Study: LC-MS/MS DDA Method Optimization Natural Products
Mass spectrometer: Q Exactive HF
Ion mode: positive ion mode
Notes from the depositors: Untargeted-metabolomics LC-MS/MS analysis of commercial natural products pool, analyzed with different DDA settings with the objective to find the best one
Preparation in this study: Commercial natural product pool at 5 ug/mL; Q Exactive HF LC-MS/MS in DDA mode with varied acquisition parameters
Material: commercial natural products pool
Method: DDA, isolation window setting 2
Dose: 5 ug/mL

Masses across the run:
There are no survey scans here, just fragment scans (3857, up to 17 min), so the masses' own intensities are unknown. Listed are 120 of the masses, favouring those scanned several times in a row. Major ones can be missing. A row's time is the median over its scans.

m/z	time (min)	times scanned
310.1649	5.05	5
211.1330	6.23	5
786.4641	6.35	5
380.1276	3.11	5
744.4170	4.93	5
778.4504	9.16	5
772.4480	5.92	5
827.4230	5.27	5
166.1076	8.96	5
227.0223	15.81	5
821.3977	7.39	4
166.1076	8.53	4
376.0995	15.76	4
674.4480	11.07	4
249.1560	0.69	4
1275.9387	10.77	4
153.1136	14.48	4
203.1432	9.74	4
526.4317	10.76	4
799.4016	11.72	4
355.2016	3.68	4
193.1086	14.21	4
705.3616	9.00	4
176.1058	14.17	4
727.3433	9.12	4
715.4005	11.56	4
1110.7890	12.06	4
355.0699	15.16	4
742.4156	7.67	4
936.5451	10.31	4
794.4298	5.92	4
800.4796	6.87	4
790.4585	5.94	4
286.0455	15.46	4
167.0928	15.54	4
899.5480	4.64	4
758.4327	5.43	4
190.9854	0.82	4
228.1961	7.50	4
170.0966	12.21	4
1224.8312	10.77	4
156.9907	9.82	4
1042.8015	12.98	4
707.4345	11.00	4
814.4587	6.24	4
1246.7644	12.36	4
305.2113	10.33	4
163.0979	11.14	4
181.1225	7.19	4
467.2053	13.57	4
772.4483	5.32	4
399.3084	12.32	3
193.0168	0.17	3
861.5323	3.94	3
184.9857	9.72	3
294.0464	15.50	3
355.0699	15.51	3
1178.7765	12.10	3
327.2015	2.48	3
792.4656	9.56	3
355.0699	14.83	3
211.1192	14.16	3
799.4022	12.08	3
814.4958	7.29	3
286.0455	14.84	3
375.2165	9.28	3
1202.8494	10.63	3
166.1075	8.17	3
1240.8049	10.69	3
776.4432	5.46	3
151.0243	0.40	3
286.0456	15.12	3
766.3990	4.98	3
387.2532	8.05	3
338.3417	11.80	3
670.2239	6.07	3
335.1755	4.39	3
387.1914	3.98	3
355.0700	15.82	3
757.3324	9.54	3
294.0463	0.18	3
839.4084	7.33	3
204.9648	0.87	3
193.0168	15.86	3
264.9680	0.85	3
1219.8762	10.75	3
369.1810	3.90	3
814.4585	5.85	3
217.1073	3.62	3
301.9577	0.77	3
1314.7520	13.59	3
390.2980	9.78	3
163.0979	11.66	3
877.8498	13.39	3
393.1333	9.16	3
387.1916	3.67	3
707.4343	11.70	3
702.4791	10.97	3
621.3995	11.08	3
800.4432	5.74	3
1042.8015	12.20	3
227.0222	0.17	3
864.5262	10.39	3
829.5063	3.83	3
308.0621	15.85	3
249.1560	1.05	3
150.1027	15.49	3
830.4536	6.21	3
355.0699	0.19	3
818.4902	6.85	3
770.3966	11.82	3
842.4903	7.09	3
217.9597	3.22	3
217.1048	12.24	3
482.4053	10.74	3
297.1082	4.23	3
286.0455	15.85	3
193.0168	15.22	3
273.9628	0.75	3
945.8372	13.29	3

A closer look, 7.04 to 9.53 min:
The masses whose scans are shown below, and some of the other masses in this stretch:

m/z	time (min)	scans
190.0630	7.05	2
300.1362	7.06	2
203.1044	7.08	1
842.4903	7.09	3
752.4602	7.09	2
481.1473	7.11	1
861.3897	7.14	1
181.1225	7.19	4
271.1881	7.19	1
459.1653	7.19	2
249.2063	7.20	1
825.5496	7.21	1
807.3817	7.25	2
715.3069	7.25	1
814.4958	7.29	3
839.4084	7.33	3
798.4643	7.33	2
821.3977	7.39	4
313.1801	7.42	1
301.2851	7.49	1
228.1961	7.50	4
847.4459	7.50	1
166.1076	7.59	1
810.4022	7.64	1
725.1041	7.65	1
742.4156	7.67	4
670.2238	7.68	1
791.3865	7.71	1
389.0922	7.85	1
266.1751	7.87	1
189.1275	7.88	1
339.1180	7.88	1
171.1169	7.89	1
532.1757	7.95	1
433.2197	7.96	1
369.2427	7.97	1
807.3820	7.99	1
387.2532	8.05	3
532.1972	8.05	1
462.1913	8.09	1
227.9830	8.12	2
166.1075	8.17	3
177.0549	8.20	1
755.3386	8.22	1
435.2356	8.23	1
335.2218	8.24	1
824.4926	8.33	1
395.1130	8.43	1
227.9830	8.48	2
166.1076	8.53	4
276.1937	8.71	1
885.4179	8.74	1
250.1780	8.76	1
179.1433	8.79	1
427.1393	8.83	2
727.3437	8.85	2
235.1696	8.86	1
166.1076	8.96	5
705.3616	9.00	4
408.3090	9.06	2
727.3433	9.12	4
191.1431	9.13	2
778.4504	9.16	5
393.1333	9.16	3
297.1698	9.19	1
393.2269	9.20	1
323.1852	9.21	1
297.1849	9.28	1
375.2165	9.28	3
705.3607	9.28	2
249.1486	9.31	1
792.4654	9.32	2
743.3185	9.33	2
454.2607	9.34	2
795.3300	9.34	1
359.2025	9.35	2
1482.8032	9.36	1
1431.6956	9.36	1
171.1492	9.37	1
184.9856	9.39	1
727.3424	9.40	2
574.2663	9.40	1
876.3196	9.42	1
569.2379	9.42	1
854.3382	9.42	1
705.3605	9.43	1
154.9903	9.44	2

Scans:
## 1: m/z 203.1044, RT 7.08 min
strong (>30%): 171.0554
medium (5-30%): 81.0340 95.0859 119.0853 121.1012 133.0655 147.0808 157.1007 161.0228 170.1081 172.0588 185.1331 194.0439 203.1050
Ion formula C11H16NaO2+; adduct and structure open. Another ion of the same compound would help confirm this.

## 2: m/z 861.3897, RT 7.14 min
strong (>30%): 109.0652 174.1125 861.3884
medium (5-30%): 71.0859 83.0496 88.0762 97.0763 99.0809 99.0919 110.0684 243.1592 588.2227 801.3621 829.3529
[M+Na]+ of C43H58N4O13; a weak lead is COC1C=COC2(C)Oc3c(C)c(O)c4c(O)c(c(C=NN5CCN(C)CC5)c(O)c4c3C2=O)NC(=O)C(C)=CC2OC2C(C)C(O)C(C)C(O)C(C)C(OC(C)=O)C1C or something close to it. Confidence 0.52. Class: Naphthofurans. Another ion of the same compound would help confirm this.
Assigned peaks: 861.3884 C43H58N4NaO13+ (precursor); 174.1125 C8H16NO3+; 109.0652 C7H9O+; 99.0919 C5H11N2+; 99.0809 C6H11O+; 97.0763 C5H9N2+; 88.0762 C4H10NO+; 83.0496 C5H7O+; 71.0859 C5H11+

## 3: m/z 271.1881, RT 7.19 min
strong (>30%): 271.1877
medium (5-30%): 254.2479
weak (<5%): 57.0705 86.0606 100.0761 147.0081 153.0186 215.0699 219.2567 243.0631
Ion formula C13H28NaO4+; adduct and structure open. Another ion of the same compound would help confirm this.

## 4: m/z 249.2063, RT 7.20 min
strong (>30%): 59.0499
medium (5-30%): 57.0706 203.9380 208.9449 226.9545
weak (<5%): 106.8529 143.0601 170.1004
Tentative composition C13H29O4+. Confidence 0.66. Class: Organooxygen compounds.
Structure candidates for C13H28O4 [M+H]+, most likely first: 0.08 Tripropylene glycol butyl ether, CCCCOC(CC)OC(C)COC(O)CC; 0.07 Tri(propylene glycol) butyl ether, CCCCOCC(C)OCC(C)OCC(C)O; 0.05 3-[3-(3-butoxypropoxy)propoxy]propan-1-ol, CCCCOCCCOCCCOCCCO; 0.05 2-[2-(2-butoxypropoxy)propoxy]propan-1-ol, CCCCOC(C)COC(C)COC(C)CO; 0.75 none of these
Assigned peaks: 59.0499 C3H7O+; 57.0706 C4H9+

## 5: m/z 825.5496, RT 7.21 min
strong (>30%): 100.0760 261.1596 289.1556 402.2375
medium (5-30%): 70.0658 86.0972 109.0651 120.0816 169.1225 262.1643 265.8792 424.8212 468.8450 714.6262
Fragments with one fitting formula: 169.1225 C10H17O2+, 109.0651 C7H9O+, 100.0760 C5H10NO+.

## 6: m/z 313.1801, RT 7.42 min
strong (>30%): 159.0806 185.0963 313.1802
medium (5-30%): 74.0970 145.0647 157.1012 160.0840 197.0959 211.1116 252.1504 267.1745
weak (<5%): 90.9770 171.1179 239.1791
C20H25O3+; most likely C20H24O3 as [M+H]+. No structure assigned. Confidence 0.80. Class: Prenol lipids.
Structure candidates, most likely first: 0.09 C=C(C)c1ccc2c(c1)C(=O)CC1C(C)(C(=O)O)CCCC21C as [M+H]+ (in silico); 0.08 15-Hydroxy-7-oxodehydroabietic acid, CC(C)(O)c1ccc2c(c1)C(=O)CC1C(C)(C(=O)O)CCCC21C as [M+H-H2O]+; 0.83 none of these
Assigned peaks: 313.1802 C20H25O3+ (precursor); 267.1745 C19H23O+ loss of CH2O2; 252.1504 C18H20O+•; 211.1116 C15H15O+; 197.0959 C14H13O+; 185.0963 C13H13O+; 159.0806 C11H11O+; 157.1012 C12H13+; 145.0647 C10H9O+

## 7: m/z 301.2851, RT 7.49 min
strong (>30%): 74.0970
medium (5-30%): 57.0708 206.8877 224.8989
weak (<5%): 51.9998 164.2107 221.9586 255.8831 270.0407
Tentative composition C17H37N2O2+. A better scan would help confirm this. Confidence 0.86.
Assigned peaks: 74.0970 C4H12N+; 57.0708 C4H9+

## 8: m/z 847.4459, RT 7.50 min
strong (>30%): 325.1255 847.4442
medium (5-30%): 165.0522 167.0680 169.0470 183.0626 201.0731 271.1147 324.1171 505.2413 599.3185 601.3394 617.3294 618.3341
[M+Na]+ of C43H68O15; a weak lead is CCC1C=C(C)C(O)CC=CC=C(COC2OC(C)C(O)C(O)C2OC)C(=O)OC(C(C)O)CC=C(C)C=C(C)C1OC1OC(C)(C)C(OC(=O)C(C)C)C(O)C1O or something close to it. Confidence 0.53. Class: Organooxygen compounds.
Assigned peaks: 847.4442 C43H68NaO15+ (precursor); 617.3294 C32H50NaO10+; 601.3394 C34H49O9+; 599.3185 C32H48NaO9+; 505.2413 C25H38NaO9+; 325.1255 C14H22NaO7+; 271.1147 C11H20NaO6+; 201.0731 C7H14NaO5+; 183.0626 C7H12NaO4+; 169.0470 C6H10NaO4+; 167.0680 C7H12NaO3+; 165.0522 C7H10NaO3+

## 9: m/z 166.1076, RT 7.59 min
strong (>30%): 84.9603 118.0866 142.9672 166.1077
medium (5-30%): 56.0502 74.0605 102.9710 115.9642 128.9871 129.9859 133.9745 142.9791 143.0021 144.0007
Tentative composition C6H16NO4+. Some main peaks are unassigned, so the spectrum may be mixed.

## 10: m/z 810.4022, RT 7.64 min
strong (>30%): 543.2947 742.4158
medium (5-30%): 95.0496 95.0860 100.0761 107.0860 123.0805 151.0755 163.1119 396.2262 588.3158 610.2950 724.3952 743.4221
Fragments with one fitting formula: 163.1119 C11H15O+, 151.0755 C9H11O2+, 123.0805 C8H11O+, 107.0860 C8H11+, 100.0761 C5H10NO+, 95.0860 C7H11+, 95.0496 C6H7O+.

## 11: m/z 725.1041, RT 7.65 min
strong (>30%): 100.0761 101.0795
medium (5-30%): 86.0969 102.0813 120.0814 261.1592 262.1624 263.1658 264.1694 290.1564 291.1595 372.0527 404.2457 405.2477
Fragments with one fitting formula: 120.0814 C8H10N+, 100.0761 C5H10NO+, 86.0969 C5H12N+.

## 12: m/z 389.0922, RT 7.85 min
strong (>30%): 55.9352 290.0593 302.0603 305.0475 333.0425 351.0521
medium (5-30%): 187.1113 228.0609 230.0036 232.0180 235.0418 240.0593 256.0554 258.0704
Probably not a sample metabolite as such: iron adduct ion, FeC18H23NO5+. Confidence 0.76.

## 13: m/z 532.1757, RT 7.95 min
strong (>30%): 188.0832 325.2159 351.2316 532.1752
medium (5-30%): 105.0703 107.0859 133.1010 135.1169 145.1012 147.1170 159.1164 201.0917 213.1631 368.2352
Fragments with one fitting formula: 147.1170 C11H15+, 145.1012 C11H13+, 135.1169 C10H15+, 133.1010 C10H13+, 107.0859 C8H11+, 105.0703 C8H9+.

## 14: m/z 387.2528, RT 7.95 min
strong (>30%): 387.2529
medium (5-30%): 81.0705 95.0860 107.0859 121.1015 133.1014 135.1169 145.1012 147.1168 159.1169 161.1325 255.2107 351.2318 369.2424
Level 2: Bufalin | C24H34O4 | [M+H]+ | CC12CCC(O)CC1CCC1C2CCC2(C)C(c3ccc(=O)oc3)CCC12O No standard was run, so an isomer is possible. (Lipids and lipid-like molecules > Steroids and steroid derivatives).
Assigned peaks: 387.2529 C24H35O4+ (precursor); 369.2424 C24H33O3+ loss of H2O; 351.2318 C24H31O2+ loss of 2 H2O; 255.2107 C19H27+; 161.1325 C12H17+; 159.1169 C12H15+; 147.1168 C11H15+; 145.1012 C11H13+; 135.1169 C10H15+; 133.1014 C10H13+; 121.1015 C9H13+; 107.0859 C8H11+; 95.0860 C7H11+; 81.0705 C6H9+

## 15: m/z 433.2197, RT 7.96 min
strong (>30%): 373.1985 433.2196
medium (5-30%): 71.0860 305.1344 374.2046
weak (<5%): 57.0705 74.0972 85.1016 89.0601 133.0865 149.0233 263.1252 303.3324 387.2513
[M+Na]+ of C22H34O7; best candidate, uncertain: Forskolin, C=CC1(C)CC(=O)C2(O)C(C)(O1)C(OC(C)=O)C(O)C1C(C)(C)CCC(O)C12C. Confidence 0.65. Class: Prenol lipids.
Structure candidates for C22H34O7 [M+Na]+, most likely first: 0.65 Forskolin, C=CC1(C)CC(=O)C2(O)C(C)(O1)C(OC(C)=O)C(O)C1C(C)(C)CCC(O)C12C; 0.15 Isoforskolin, C=CC1(C)CC(=O)C2(O)C(C)(O1)C(O)C(OC(C)=O)C1C(C)(C)CCC(O)C12C; 0.20 none of these
Assigned peaks: 433.2196 C22H34NaO7+ (precursor); 373.1985 C20H30NaO5+ loss of C2H4O2; 263.1252 C13H20NaO4+; 149.0233 C8H5O3+; 89.0601 C4H9O2+; 85.1016 C6H13+; 71.0860 C5H11+; 57.0705 C4H9+

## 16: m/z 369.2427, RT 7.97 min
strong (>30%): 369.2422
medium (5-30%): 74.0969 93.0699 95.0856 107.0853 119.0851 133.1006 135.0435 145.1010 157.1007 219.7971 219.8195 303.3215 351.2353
Appears at about the same time as scan 14, and together they fit one molecule, C24H34O4, as [M+H]+ there and [M+H-H2O]+ here. So this ion is probably C24H33O3+.

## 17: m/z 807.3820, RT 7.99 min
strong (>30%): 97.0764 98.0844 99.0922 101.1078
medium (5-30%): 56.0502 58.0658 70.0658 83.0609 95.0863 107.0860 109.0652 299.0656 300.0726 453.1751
C42H55N4O12+; most likely C42H54N4O12 as [M+H]+. No structure assigned. Confidence 0.81. Class: Naphthofurans.
Structure candidates for C42H54N4O12 [M+H]+, most likely first: 0.09 CC(=O)OC1C(C)C(O)C=COC2(C)Oc3c(C)c(O)c4c(c3C2=O)C(=O)C(C=NN2CCN(C)CC2)=C(NC(=O)C(C)=CC=CC(C)C(O)C(C)C(O)C1C)C4=O (in silico); 0.06 COC1C=COC2(C)Oc3c4c(O)c5c(O)c(c(C=NN6CCN(C)CC6)c(O)c5c3C2=O)NC(=O)C(C)=CC=CC(C)C(O)C(C)C(O)C(C)C(OC(C)=O)C41C; 0.04 COC1C=COC2(C)Oc3c(C)c(O)c4c(c3C2=O)C(=O)c2c(NN3CCN(C)CC3)c(c(=O)[nH]c2=C4O)=CC=CC(C)C(O)C(C)C(O)C(C)C(OC(C)=O)C1C; 0.81 none of these
Assigned peaks: 300.0726 C12H14NO8+; 109.0652 C7H9O+; 107.0860 C8H11+; 101.1078 C5H13N2+; 99.0922 C5H11N2+; 97.0764 C5H9N2+; 95.0863 C7H11+; 83.0609 C4H7N2+; 70.0658 C4H8N+; 58.0658 C3H8N+; 56.0502 C3H6N+

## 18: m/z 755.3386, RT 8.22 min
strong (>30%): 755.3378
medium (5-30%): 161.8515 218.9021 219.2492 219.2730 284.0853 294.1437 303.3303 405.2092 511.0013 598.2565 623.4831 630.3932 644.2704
Tentative composition C38H48N6NaO9+. A better scan would help confirm this.

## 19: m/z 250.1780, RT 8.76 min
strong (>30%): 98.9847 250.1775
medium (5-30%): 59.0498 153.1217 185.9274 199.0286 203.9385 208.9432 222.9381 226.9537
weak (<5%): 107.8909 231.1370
Reads as inorganic or metal-containing ion. Confidence 0.80.

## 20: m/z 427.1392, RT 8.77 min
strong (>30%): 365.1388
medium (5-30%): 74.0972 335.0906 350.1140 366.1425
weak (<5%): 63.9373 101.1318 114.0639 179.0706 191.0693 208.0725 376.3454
[M+H]+ of C23H22O8, probably 11-Hydroxytephrosin, COc1cc2c(cc1OC)C1(O)C(=O)c3c(O)cc4c(c3OC1CO2)C=CC(C)(C)O4. Confidence 0.78. Class: Isoflavonoids.
Structure candidates for C23H22O8 [M+H]+, most likely first: 0.78 11-Hydroxytephrosin, COc1cc2c(cc1OC)C1(O)C(=O)c3c(O)cc4c(c3OC1CO2)C=CC(C)(C)O4; 0.22 none of these
Assigned peaks: 365.1388 C22H21O5+ loss of CH2O3; 179.0706 C10H11O3+

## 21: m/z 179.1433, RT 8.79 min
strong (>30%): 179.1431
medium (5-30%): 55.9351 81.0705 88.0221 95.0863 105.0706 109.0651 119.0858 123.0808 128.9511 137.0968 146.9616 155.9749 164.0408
Ion formula C12H19O+; adduct and structure open.

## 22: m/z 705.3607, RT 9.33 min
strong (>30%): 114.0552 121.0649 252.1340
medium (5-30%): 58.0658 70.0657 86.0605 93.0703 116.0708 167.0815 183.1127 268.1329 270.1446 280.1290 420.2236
[M+H]+ of C37H48N6O8; a weak lead is Antibiotic A-54556B, CC=CC=CC=CC(=O)NC(Cc1ccccc1)C(=O)NC1COC(=O)C2CCCN2C(=O)C(C)NC(=O)C(C)N(C)C(=O)C2CCCN2C1=O or something close to it. Confidence 0.70. Class: Peptidomimetics.
Assigned peaks: 420.2236 C20H30N5O5+; 280.1290 C13H18N3O4+; 270.1446 C12H20N3O4+; 268.1329 C17H18NO2+; 252.1340 C12H18N3O3+; 183.1127 C9H15N2O2+; 167.0815 C8H11N2O2+; 121.0649 C8H9O+; 116.0708 C5H10NO2+; 114.0552 C5H8NO2+; 93.0703 C7H9+; 86.0605 C4H8NO+; 70.0657 C4H8N+; 58.0658 C3H8N+

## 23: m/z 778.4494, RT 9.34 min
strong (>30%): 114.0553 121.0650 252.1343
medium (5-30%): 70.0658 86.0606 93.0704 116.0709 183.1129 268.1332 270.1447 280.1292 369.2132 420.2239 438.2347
Fragments with one fitting formula: 121.0650 C8H9O+, 116.0709 C5H10NO2+, 114.0553 C5H8NO2+, 93.0704 C7H9+, 86.0606 C4H8NO+.

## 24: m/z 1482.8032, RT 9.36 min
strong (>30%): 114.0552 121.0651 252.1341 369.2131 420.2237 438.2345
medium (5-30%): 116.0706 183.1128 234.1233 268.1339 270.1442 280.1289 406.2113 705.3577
Fragments with one fitting formula: 121.0651 C8H9O+, 116.0706 C5H10NO2+, 114.0552 C5H8NO2+.

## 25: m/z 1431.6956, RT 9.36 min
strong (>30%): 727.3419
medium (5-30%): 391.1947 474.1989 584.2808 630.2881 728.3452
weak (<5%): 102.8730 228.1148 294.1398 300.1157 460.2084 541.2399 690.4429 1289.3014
Appears at about the same time as scan 22, and together they fit one molecule, C37H48N6O8, as [M+H]+ there and [2M+Na]+ here. The ion is then C74H96N12NaO16+.

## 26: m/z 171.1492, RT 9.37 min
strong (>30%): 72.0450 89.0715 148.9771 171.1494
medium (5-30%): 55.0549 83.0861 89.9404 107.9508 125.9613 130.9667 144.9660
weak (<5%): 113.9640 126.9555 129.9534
[M+H]+ of C9H18N2O; a weak lead is 3-Cyclohexyl-1,1-dimethylurea, CN(C)C(=O)NC1CCCCC1 or something close to it. Confidence 0.55.
Structure candidates for C9H18N2O [M+H]+, most likely first: 0.47 3-Cyclohexyl-1,1-dimethylurea, CN(C)C(=O)NC1CCCCC1; 0.53 none of these
Assigned peaks: 171.1494 C9H19N2O+ (precursor); 89.0715 C3H9N2O+ loss of C6H10; 83.0861 C6H11+ loss of C3H8N2O; 72.0450 C3H6NO+ loss of C6H13N; 55.0549 C4H7+

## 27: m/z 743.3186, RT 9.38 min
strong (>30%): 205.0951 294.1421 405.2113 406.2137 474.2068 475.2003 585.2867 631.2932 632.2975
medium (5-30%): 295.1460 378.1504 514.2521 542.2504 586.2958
Appears at about the same time as scan 22, and together they fit one molecule, C37H48N6O8, as [M+H]+ there and [M+K]+ here. From this scan alone: No confident match or formula.

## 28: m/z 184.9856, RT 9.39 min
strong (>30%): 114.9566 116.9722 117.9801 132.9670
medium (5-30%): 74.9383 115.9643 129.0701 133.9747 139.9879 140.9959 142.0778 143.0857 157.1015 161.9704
Reads as inorganic or metal-containing ion. Confidence 0.80.

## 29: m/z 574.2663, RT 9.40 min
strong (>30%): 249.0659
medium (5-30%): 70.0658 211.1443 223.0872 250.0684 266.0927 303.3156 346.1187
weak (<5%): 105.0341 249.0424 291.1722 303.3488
Tentative composition C31H36N5O6+. Confidence 0.50.
Assigned peaks: 346.1187 C20H16N3O3+; 266.0927 C15H12N3O2+; 249.0659 C15H9N2O2+; 223.0872 C14H11N2O+; 211.1443 C11H19N2O2+; 70.0658 C4H8N+

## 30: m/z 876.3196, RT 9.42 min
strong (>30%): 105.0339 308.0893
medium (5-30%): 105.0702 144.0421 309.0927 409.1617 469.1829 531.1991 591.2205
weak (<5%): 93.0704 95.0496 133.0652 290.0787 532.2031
[M+Na]+ of C47H51NO14; best candidate, uncertain: Paclitaxel, CC(=O)OC1C(=O)C2(C)C(O)CC3OCC3(OC(C)=O)C2C(OC(=O)c2ccccc2)C2(O)CC(OC(=O)C(O)C(NC(=O)c3ccccc3)c3ccccc3)C(C)=C1C2(C)C. Confidence 0.56. Class: Prenol lipids.
Structure candidates for C47H51NO14 [M+Na]+, most likely first: 0.56 Paclitaxel, CC(=O)OC1C(=O)C2(C)C(O)CC3OCC3(OC(C)=O)C2C(OC(=O)c2ccccc2)C2(O)CC(OC(=O)C(O)C(NC(=O)c3ccccc3)c3ccccc3)C(C)=C1C2(C)C; 0.05 CC(=O)OC1C(=O)C2(C)C(O)CC3OCC3(OC(=O)c3ccccc3)C2C(OC(C)=O)C2(O)CC(OC(=O)C(O)C(NC(=O)c3ccccc3)c3ccccc3)C(C)=C1C2(C)C; 0.04 CC(=O)OC1C(=O)C2(C)C(O)CC(OC(C)=O)C3(CO3)C2C(OC(=O)c2ccccc2)C2(O)CC(OC(=O)C(O)C(NC(=O)c3ccccc3)c3ccccc3)C(C)=C1C2(C)C; 0.35 none of these
Assigned peaks: 591.2205 C31H36NaO10+; 531.1991 C29H32NaO8+; 409.1617 C22H26NaO6+; 308.0893 C16H15NNaO4+; 144.0421 C7H7NNaO+; 133.0652 C9H9O+; 105.0702 C8H9+; 105.0339 C7H5O+

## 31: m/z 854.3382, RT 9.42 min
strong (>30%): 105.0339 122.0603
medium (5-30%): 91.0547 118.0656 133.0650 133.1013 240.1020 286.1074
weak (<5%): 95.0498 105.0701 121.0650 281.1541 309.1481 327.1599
Comes out with scan 30, and the two masses fit one molecule, C47H51NO14, as [M+Na]+ there and [M+H]+ here. [M+H]+ of C47H51NO14; best candidate, uncertain: Paclitaxel, CC(=O)OC1C(=O)C2(C)C(O)CC3OCC3(OC(C)=O)C2C(OC(=O)c2ccccc2)C2(O)CC(OC(=O)C(O)C(NC(=O)c3ccccc3)c3ccccc3)C(C)=C1C2(C)C. Confidence 0.53. Class: Prenol lipids.
Structure candidates for C47H51NO14 [M+H]+, most likely first: 0.53 Paclitaxel, CC(=O)OC1C(=O)C2(C)C(O)CC3OCC3(OC(C)=O)C2C(OC(=O)c2ccccc2)C2(O)CC(OC(=O)C(O)C(NC(=O)c3ccccc3)c3ccccc3)C(C)=C1C2(C)C; 0.05 CC(=O)OC1C(=O)C2(C)C(O)CC3OCC3(OC(=O)c3ccccc3)C2C(OC(C)=O)C2(O)CC(OC(=O)C(O)C(NC(=O)c3ccccc3)c3ccccc3)C(C)=C1C2(C)C; 0.42 none of these
Assigned peaks: 309.1481 C20H21O3+; 286.1074 C16H16NO4+; 281.1541 C19H21O2+; 240.1020 C15H14NO2+; 133.1013 C10H13+; 133.0650 C9H9O+; 122.0603 C7H8NO+; 121.0650 C8H9O+; 118.0656 C8H8N+; 105.0701 C8H9+; 105.0339 C7H5O+; 95.0498 C6H7O+; 91.0547 C7H7+

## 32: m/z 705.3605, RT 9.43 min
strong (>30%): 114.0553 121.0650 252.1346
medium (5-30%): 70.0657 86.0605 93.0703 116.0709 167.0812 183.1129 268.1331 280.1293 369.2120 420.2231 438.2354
[M+H]+ of C37H48N6O8; a weak lead is Antibiotic A-54556B, CC=CC=CC=CC(=O)NC(Cc1ccccc1)C(=O)NC1COC(=O)C2CCCN2C(=O)C(C)NC(=O)C(C)N(C)C(=O)C2CCCN2C1=O or something close to it. Confidence 0.70. Class: Peptidomimetics.
Assigned peaks: 438.2354 C20H32N5O6+; 420.2231 C17H32N4O8+•; 280.1293 C13H18N3O4+; 268.1331 C17H18NO2+; 252.1346 C12H18N3O3+; 183.1129 C9H15N2O2+; 167.0812 C8H11N2O2+; 121.0650 C8H9O+; 116.0709 C5H10NO2+; 114.0553 C5H8NO2+; 93.0703 C7H9+; 86.0605 C4H8NO+; 70.0657 C4H8N+

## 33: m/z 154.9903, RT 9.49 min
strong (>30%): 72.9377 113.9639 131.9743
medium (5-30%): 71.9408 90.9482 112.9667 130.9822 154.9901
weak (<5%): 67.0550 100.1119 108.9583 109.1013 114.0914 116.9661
Reads as inorganic or metal-containing ion. Confidence 0.80.

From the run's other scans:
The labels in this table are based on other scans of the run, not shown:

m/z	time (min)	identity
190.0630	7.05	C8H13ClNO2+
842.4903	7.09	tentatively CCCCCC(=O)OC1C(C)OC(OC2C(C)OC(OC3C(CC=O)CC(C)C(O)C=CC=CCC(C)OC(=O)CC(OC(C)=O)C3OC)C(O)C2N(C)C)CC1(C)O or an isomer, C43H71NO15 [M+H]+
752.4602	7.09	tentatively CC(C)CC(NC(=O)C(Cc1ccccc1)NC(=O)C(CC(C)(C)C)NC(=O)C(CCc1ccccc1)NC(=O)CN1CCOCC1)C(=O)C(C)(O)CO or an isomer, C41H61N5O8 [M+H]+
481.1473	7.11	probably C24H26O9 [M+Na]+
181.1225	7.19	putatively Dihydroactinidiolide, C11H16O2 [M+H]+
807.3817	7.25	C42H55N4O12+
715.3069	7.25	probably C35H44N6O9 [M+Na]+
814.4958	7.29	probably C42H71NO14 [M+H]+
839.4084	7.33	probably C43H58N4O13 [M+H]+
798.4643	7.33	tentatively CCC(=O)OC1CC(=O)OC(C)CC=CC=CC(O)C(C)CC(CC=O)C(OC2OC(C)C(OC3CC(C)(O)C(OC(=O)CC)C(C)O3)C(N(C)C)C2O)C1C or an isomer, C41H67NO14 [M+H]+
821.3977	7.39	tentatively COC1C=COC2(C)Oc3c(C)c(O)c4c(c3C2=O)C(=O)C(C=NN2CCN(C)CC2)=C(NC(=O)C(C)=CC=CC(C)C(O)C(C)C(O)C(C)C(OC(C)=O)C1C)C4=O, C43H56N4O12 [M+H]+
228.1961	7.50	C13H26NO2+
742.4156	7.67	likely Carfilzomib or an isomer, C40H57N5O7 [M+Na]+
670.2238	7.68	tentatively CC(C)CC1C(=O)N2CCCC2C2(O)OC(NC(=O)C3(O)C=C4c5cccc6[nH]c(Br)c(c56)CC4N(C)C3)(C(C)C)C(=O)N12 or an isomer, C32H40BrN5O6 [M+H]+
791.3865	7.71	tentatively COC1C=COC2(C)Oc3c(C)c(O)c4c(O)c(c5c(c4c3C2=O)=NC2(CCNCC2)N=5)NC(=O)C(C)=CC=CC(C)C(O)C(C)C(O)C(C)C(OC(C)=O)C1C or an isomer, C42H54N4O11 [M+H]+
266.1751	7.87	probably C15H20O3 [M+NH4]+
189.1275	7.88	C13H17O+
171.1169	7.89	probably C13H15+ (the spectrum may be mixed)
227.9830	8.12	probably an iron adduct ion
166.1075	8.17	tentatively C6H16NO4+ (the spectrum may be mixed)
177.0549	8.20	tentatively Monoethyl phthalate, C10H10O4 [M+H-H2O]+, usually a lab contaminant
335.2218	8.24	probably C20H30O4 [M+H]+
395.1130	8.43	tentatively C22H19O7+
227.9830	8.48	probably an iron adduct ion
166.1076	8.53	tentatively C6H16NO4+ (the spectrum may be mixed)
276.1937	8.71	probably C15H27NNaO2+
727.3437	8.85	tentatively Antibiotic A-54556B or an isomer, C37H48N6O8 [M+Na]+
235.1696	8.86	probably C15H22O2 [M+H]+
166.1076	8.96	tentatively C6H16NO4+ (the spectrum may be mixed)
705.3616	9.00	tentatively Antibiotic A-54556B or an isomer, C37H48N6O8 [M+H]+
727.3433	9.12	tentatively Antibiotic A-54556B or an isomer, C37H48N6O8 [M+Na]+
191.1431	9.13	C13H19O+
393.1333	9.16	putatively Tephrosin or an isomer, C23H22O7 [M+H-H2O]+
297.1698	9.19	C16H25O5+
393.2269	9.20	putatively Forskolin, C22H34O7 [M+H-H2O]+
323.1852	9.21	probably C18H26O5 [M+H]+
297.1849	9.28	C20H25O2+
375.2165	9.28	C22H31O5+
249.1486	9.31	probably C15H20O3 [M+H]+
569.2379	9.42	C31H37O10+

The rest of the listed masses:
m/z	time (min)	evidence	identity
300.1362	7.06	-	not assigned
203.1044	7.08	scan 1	probably C11H16NaO2+
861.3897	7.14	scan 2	tentatively COC1C=COC2(C)Oc3c(C)c(O)c4c(O)c(c(C=NN5CCN(C)CC5)c(O)c4c3C2=O)NC(=O)C(C)=CC2OC2C(C)C(O)C(C)C(O)C(C)C(OC(C)=O)C1C or an isomer, C43H58N4O13 [M+Na]+
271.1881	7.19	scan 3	probably C13H28NaO4+
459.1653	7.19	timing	probably [M+H]+ of the molecule that gives 481.1473 (C24H26O9)
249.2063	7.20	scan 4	tentatively C13H29O4+
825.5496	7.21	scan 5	not assigned
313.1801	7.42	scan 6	probably C20H24O3 [M+H]+
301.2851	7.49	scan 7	tentatively C17H37N2O2+
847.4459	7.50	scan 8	tentatively CCC1C=C(C)C(O)CC=CC=C(COC2OC(C)C(O)C(O)C2OC)C(=O)OC(C(C)O)CC=C(C)C=C(C)C1OC1OC(C)(C)C(OC(=O)C(C)C)C(O)C1O or an isomer, C43H68O15 [M+Na]+
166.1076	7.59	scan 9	tentatively C6H16NO4+ (the spectrum may be mixed)
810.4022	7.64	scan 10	not assigned
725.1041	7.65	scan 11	not assigned
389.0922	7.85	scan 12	probably an iron adduct ion
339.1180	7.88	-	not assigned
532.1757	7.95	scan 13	not assigned
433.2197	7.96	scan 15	tentatively Forskolin, C22H34O7 [M+Na]+
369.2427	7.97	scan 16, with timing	probably [M+H-H2O]+ of the molecule that gives 387.2532 (putatively Bufalin)
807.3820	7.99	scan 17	probably C42H54N4O12 [M+H]+
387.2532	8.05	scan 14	putatively Bufalin, C24H34O4 [M+H]+
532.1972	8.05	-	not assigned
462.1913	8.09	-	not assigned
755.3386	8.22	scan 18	tentatively C38H48N6NaO9+
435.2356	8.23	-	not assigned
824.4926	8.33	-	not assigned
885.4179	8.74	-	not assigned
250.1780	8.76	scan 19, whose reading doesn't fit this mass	not assigned
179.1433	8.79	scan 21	probably C12H19O+
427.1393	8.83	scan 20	likely 11-Hydroxytephrosin, C23H22O8 [M+H]+
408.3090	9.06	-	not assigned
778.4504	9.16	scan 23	not assigned
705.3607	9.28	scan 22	tentatively Antibiotic A-54556B or an isomer, C37H48N6O8 [M+H]+
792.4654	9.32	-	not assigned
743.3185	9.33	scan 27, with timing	probably [M+K]+ of the molecule that gives 705.3607 (tentatively Antibiotic A-54556B or an isomer)
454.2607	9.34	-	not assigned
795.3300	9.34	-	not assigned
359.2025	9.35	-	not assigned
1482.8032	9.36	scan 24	not assigned
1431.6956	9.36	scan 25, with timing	probably [2M+Na]+ of the molecule that gives 705.3605 (tentatively Antibiotic A-54556B or an isomer)
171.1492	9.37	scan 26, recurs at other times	tentatively 3-Cyclohexyl-1,1-dimethylurea or an isomer, C9H18N2O [M+H]+ (perhaps background, or a peak's tail)
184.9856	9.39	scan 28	probably an inorganic or metal-containing ion
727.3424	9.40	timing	probably [M+Na]+ of the molecule that gives 705.3605 (tentatively Antibiotic A-54556B or an isomer)
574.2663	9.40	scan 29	tentatively C31H36N5O6+
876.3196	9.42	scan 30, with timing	probably [M+Na]+ of the molecule that gives 854.3382 (tentatively Paclitaxel)
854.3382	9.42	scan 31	tentatively Paclitaxel, C47H51NO14 [M+H]+
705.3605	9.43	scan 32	tentatively Antibiotic A-54556B or an isomer, C37H48N6O8 [M+H]+
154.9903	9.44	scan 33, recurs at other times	probably an inorganic or metal-containing ion (perhaps background, or a peak's tail)

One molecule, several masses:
- At 7.11 min, 2 masses probably come from one molecule, C24H26O9: 481.1473 [M+Na]+ and 459.1653 [M+H]+.
- At 8.05 min, 2 masses probably come from one molecule, putatively Bufalin (C24H34O4): 387.2532 [M+H]+ and 369.2427 [M+H-H2O]+.
- At 9.28 min, 2 masses probably come from one molecule, tentatively Antibiotic A-54556B or an isomer (C37H48N6O8): 705.3607 [M+H]+ and 743.3185 [M+K]+.
- At 9.42 min, 2 masses probably come from one molecule, tentatively Paclitaxel (C47H51NO14): 854.3382 [M+H]+ and 876.3196 [M+Na]+.
- At 9.43 min, 3 masses probably come from one molecule, tentatively Antibiotic A-54556B or an isomer (C37H48N6O8): 705.3605 [M+H]+, 727.3424 [M+Na]+ and 1431.6956 [2M+Na]+.